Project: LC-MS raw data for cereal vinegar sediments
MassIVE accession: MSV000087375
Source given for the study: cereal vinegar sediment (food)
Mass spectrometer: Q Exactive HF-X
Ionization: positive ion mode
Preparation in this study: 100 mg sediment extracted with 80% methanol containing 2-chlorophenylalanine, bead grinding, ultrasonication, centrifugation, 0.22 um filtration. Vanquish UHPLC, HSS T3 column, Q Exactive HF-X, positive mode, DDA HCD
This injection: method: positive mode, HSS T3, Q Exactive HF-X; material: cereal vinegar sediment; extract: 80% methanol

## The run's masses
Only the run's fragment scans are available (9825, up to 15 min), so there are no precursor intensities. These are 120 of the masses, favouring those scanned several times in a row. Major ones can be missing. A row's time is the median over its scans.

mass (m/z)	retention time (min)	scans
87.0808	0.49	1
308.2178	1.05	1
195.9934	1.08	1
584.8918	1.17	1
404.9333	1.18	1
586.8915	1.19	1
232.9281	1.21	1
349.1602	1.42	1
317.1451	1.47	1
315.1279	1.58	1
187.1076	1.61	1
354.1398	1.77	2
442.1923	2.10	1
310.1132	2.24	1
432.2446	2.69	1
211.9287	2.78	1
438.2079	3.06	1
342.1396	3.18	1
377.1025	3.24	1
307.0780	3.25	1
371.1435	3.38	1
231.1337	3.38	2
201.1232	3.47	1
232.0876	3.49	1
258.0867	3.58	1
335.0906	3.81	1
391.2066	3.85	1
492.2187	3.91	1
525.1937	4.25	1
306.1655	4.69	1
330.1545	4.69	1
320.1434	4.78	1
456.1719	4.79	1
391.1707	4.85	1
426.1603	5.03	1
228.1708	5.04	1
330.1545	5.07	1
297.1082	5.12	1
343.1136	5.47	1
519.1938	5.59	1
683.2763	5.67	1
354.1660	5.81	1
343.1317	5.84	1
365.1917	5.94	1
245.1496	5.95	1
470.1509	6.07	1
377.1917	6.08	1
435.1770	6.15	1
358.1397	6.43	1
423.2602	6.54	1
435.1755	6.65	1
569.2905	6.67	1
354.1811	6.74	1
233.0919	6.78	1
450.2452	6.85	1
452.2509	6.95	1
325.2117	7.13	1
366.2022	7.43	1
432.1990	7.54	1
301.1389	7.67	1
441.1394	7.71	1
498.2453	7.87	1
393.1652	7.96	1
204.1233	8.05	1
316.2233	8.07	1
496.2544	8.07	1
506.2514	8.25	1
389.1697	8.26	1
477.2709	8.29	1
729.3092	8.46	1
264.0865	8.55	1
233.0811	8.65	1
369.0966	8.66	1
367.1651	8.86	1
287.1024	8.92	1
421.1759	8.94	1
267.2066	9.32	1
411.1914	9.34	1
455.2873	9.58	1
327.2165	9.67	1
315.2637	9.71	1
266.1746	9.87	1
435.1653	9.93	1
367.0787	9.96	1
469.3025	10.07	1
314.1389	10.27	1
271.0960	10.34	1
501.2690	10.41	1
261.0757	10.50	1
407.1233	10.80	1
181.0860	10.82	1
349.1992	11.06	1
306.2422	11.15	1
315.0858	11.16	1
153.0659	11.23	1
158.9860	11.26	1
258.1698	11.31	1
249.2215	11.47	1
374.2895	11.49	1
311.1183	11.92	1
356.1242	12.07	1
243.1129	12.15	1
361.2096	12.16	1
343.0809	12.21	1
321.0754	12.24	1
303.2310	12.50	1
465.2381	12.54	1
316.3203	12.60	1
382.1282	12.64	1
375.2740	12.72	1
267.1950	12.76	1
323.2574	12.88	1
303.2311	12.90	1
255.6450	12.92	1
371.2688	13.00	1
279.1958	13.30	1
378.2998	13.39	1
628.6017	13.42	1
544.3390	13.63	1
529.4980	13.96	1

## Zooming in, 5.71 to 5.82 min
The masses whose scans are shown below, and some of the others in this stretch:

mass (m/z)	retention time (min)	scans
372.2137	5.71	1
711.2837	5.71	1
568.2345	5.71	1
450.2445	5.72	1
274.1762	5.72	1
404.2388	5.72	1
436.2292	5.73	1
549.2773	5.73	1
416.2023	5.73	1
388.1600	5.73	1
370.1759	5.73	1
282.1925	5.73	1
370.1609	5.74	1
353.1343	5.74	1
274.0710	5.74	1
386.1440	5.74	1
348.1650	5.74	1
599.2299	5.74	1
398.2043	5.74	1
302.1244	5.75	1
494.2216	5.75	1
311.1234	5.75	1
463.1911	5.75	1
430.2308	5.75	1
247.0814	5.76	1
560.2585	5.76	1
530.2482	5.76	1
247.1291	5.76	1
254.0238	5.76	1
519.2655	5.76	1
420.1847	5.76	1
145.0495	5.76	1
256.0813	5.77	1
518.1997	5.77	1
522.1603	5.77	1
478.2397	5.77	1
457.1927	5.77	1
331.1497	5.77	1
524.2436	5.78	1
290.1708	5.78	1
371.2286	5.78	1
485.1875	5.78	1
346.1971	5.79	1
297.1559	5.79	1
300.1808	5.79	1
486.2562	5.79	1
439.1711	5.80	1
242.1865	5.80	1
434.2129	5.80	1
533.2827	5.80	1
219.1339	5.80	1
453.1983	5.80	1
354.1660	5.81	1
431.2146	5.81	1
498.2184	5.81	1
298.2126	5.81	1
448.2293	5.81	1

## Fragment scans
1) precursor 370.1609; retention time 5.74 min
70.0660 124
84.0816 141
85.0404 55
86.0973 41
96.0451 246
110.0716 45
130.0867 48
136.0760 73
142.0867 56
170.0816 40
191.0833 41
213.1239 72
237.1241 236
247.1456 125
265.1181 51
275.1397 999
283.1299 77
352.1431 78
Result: Tentative composition C16H24N3O7+. This ion alone may not settle the call. Confidence 0.57.

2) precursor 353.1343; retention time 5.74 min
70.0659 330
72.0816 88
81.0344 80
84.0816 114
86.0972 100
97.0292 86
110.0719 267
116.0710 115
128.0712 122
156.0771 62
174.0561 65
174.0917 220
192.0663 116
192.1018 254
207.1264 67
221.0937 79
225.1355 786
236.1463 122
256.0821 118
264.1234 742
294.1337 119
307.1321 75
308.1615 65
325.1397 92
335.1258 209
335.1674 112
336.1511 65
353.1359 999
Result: Tentative composition C16H21N2O7+. This spectrum alone may not be enough to confirm it. Confidence 0.70.

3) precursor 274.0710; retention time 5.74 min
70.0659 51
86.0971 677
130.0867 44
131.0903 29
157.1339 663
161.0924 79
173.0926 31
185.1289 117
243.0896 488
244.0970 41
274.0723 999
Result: Fragments with one fitting formula: 130.0867 C6H12NO2+, 86.0971 C5H12N+, 70.0659 C4H8N+.

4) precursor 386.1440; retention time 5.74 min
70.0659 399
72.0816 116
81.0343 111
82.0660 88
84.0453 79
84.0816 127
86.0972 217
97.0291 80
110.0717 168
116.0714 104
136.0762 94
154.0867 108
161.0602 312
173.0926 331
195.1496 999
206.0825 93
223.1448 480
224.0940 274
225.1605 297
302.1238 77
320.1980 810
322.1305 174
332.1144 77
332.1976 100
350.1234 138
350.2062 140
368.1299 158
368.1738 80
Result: Losses from the precursor: 2 H2O to 350.1234, CH2O2 + H2O to 322.1305. Fragments with one fitting formula: 173.0926 C7H13N2O3+, 110.0717 C5H8N3+, 86.0972 C5H12N+, 84.0816 C5H10N+, 70.0659 C4H8N+.

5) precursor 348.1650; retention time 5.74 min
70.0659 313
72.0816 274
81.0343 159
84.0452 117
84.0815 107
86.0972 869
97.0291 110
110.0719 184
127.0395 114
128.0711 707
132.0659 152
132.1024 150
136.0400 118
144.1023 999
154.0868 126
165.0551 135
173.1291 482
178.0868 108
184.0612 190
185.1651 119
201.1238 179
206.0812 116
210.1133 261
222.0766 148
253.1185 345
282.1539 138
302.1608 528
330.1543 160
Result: Ion formula C15H26NO8+; adduct and structure open. Confidence 0.95.

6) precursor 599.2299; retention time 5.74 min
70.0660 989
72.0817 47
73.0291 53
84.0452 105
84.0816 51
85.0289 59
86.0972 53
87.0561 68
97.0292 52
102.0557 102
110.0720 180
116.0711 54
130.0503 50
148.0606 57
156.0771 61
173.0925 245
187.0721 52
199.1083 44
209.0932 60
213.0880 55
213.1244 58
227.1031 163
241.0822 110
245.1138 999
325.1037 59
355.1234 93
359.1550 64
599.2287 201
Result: Fragments with one fitting formula: 173.0925 C7H13N2O3+, 110.0720 C5H8N3+, 102.0557 C4H8NO2+, 84.0452 C4H6NO+, 70.0660 C4H8N+.

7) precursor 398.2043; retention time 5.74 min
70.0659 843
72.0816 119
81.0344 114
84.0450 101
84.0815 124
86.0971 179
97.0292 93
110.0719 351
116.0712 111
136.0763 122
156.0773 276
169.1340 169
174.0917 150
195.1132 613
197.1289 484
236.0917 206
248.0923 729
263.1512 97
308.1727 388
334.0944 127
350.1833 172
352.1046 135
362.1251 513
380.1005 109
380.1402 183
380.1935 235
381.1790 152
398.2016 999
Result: Ranked ion formulas (unconfirmed): C17H28N5O6+, score 0.28. Losses from the precursor: NH3 to 381.1790. Fragments with one fitting formula: 156.0773 C6H10N3O2+, 110.0719 C5H8N3+, 86.0971 C5H12N+, 84.0815 C5H10N+, 70.0659 C4H8N+.

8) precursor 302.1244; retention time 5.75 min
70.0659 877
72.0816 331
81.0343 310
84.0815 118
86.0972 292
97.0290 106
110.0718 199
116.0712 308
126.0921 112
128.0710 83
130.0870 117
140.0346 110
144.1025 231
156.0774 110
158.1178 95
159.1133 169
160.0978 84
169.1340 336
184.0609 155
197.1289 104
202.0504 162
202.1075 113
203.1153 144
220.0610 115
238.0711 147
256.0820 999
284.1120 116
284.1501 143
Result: Tentative composition C13H20NO7+. Confidence 0.84.

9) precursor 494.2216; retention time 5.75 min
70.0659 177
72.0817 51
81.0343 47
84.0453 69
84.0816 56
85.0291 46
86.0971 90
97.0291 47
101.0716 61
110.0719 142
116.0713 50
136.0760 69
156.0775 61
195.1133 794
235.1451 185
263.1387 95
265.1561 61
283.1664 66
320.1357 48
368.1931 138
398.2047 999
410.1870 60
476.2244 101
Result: Fragments with one fitting formula: 136.0760 C8H10NO+, 110.0719 C5H8N3+, 86.0971 C5H12N+, 84.0453 C4H6NO+, 70.0659 C4H8N+.

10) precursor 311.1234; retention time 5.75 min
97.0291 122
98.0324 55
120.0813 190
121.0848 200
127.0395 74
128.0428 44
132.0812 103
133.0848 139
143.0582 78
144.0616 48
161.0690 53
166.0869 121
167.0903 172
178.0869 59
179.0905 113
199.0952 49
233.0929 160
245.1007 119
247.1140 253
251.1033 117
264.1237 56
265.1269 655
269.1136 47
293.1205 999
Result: Tentative composition C14H19N2O6+. This spectrum alone may not be enough to confirm it.

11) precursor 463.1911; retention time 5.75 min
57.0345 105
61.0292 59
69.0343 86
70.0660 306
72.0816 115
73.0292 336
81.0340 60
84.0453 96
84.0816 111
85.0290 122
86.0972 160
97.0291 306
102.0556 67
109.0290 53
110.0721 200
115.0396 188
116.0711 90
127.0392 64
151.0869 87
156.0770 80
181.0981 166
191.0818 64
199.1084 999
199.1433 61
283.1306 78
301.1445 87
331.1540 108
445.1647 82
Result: Tentative composition C19H31N2O11+. Confidence 0.72.

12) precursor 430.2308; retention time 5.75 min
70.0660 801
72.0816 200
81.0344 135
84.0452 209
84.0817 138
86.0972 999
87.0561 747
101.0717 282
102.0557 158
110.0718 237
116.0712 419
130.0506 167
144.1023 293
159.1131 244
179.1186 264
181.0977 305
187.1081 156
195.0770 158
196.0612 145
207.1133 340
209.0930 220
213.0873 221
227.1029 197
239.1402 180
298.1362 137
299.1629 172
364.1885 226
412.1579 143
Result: Ranked ion formulas (unconfirmed): C21H33N3NaO5+, score 0.10. Fragments with one fitting formula: 144.1023 C7H14NO2+, 116.0712 C5H10NO2+, 87.0561 C3H7N2O+, 86.0972 C5H12N+, 70.0660 C4H8N+.

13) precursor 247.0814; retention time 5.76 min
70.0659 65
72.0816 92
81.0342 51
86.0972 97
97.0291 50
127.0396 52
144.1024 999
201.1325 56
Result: Tentative composition C10H15O7+. This spectrum alone may not be enough to confirm it. Some main peaks are unassigned, so the spectrum may be mixed.

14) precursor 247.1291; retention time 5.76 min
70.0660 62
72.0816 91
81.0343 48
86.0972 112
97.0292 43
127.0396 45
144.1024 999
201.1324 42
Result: C10H19N2O5+; most likely C10H18N2O5 as [M+H]+. No structure assigned. Confidence 1.00. Likely class: Carboxylic acids and derivatives.

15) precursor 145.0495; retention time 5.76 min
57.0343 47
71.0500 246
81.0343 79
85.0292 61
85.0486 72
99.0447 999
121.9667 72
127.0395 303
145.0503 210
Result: Ion formula C6H9O4+; adduct and structure open. Confidence 1.00.

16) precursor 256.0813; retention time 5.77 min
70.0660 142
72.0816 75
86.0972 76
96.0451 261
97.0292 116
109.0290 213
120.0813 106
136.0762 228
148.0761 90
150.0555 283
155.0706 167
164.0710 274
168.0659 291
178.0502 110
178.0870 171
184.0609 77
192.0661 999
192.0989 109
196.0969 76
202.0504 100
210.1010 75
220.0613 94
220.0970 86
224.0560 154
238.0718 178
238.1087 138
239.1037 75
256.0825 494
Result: Ion formula C11H14NO6+; adduct and structure open. Confidence 1.00.

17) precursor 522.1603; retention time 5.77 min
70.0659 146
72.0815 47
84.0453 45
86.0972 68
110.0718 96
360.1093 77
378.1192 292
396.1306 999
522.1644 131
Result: Formula only (level 4): ion C24H28NO12+; adduct uncertain.

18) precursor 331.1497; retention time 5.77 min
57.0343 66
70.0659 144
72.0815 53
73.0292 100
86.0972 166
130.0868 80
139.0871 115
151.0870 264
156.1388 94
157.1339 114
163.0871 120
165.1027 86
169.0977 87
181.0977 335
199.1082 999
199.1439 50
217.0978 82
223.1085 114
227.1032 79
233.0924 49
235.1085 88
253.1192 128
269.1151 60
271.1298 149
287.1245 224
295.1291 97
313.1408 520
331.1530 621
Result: C14H23N2O7+; most likely C14H22N2O7 as [M+H]+. No structure assigned. Confidence 0.96.

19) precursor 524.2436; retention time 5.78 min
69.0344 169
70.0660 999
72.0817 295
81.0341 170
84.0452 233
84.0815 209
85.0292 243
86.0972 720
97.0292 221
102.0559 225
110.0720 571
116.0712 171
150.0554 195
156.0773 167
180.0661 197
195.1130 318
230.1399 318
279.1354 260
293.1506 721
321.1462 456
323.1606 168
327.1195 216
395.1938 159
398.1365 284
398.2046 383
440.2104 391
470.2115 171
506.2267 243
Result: Fragments with one fitting formula: 110.0720 C5H8N3+, 86.0972 C5H12N+, 85.0292 C4H5O2+, 72.0817 C4H10N+, 70.0660 C4H8N+.

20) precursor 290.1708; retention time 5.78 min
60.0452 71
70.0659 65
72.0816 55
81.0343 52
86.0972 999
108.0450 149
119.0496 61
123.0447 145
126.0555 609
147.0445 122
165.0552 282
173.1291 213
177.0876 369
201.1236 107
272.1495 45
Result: C12H24N3O5+; most likely C12H23N3O5 as [M+H]+. No structure assigned. Confidence 1.00.

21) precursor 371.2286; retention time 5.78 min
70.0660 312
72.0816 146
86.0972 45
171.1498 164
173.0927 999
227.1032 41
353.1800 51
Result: C17H31N4O5+; most likely C17H30N4O5 as [M+H]+. No structure assigned. Confidence 0.99.

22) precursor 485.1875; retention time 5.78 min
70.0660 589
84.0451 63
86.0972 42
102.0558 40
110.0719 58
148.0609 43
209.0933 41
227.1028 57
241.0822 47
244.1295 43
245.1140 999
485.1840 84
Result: Ion formula C20H29N4O10+; adduct and structure open. Confidence 0.99.

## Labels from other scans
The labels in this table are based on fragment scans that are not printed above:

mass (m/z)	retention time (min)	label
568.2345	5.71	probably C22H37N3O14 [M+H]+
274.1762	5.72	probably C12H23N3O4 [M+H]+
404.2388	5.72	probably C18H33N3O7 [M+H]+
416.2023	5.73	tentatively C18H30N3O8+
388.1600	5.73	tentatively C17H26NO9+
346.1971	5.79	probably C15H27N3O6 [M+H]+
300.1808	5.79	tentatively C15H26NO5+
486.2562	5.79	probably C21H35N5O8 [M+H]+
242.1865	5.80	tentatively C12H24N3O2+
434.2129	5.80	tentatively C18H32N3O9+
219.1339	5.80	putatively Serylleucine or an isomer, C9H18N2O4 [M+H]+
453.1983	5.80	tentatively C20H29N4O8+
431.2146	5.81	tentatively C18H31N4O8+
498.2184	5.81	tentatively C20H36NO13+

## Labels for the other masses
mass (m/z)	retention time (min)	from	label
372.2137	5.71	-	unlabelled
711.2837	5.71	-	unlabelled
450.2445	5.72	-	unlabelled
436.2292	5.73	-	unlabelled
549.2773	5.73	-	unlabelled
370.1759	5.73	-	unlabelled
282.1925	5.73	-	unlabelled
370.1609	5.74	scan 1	tentatively C16H24N3O7+
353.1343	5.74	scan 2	tentatively C16H21N2O7+
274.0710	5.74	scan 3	unlabelled
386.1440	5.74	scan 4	unlabelled
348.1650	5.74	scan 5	C15H26NO8+
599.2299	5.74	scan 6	unlabelled
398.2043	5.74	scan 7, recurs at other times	unlabelled (perhaps background, or a peak's tail)
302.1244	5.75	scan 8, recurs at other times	tentatively C13H20NO7+ (perhaps background, or a peak's tail)
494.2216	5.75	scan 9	unlabelled
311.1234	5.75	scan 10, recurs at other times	tentatively C14H19N2O6+ (perhaps background, or a peak's tail)
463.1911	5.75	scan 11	tentatively C19H31N2O11+
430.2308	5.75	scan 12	unlabelled
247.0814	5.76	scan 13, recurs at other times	tentatively C10H15O7+ (the spectrum may be mixed) (perhaps background, or a peak's tail)
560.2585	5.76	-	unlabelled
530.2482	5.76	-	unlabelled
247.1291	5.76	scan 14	probably C10H18N2O5 [M+H]+
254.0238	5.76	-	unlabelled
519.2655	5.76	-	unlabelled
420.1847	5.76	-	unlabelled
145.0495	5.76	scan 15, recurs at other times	C6H9O4+ (perhaps background, or a peak's tail)
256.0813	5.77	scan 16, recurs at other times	C11H14NO6+ (perhaps background, or a peak's tail)
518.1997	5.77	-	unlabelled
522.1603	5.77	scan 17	C24H28NO12+
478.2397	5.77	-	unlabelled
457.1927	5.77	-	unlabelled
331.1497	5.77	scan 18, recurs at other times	probably C14H22N2O7 [M+H]+ (perhaps background, or a peak's tail)
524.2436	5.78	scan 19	unlabelled
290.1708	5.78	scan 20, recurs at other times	probably C12H23N3O5 [M+H]+ (perhaps background, or a peak's tail)
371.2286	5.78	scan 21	probably C17H30N4O5 [M+H]+
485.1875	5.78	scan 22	C20H29N4O10+
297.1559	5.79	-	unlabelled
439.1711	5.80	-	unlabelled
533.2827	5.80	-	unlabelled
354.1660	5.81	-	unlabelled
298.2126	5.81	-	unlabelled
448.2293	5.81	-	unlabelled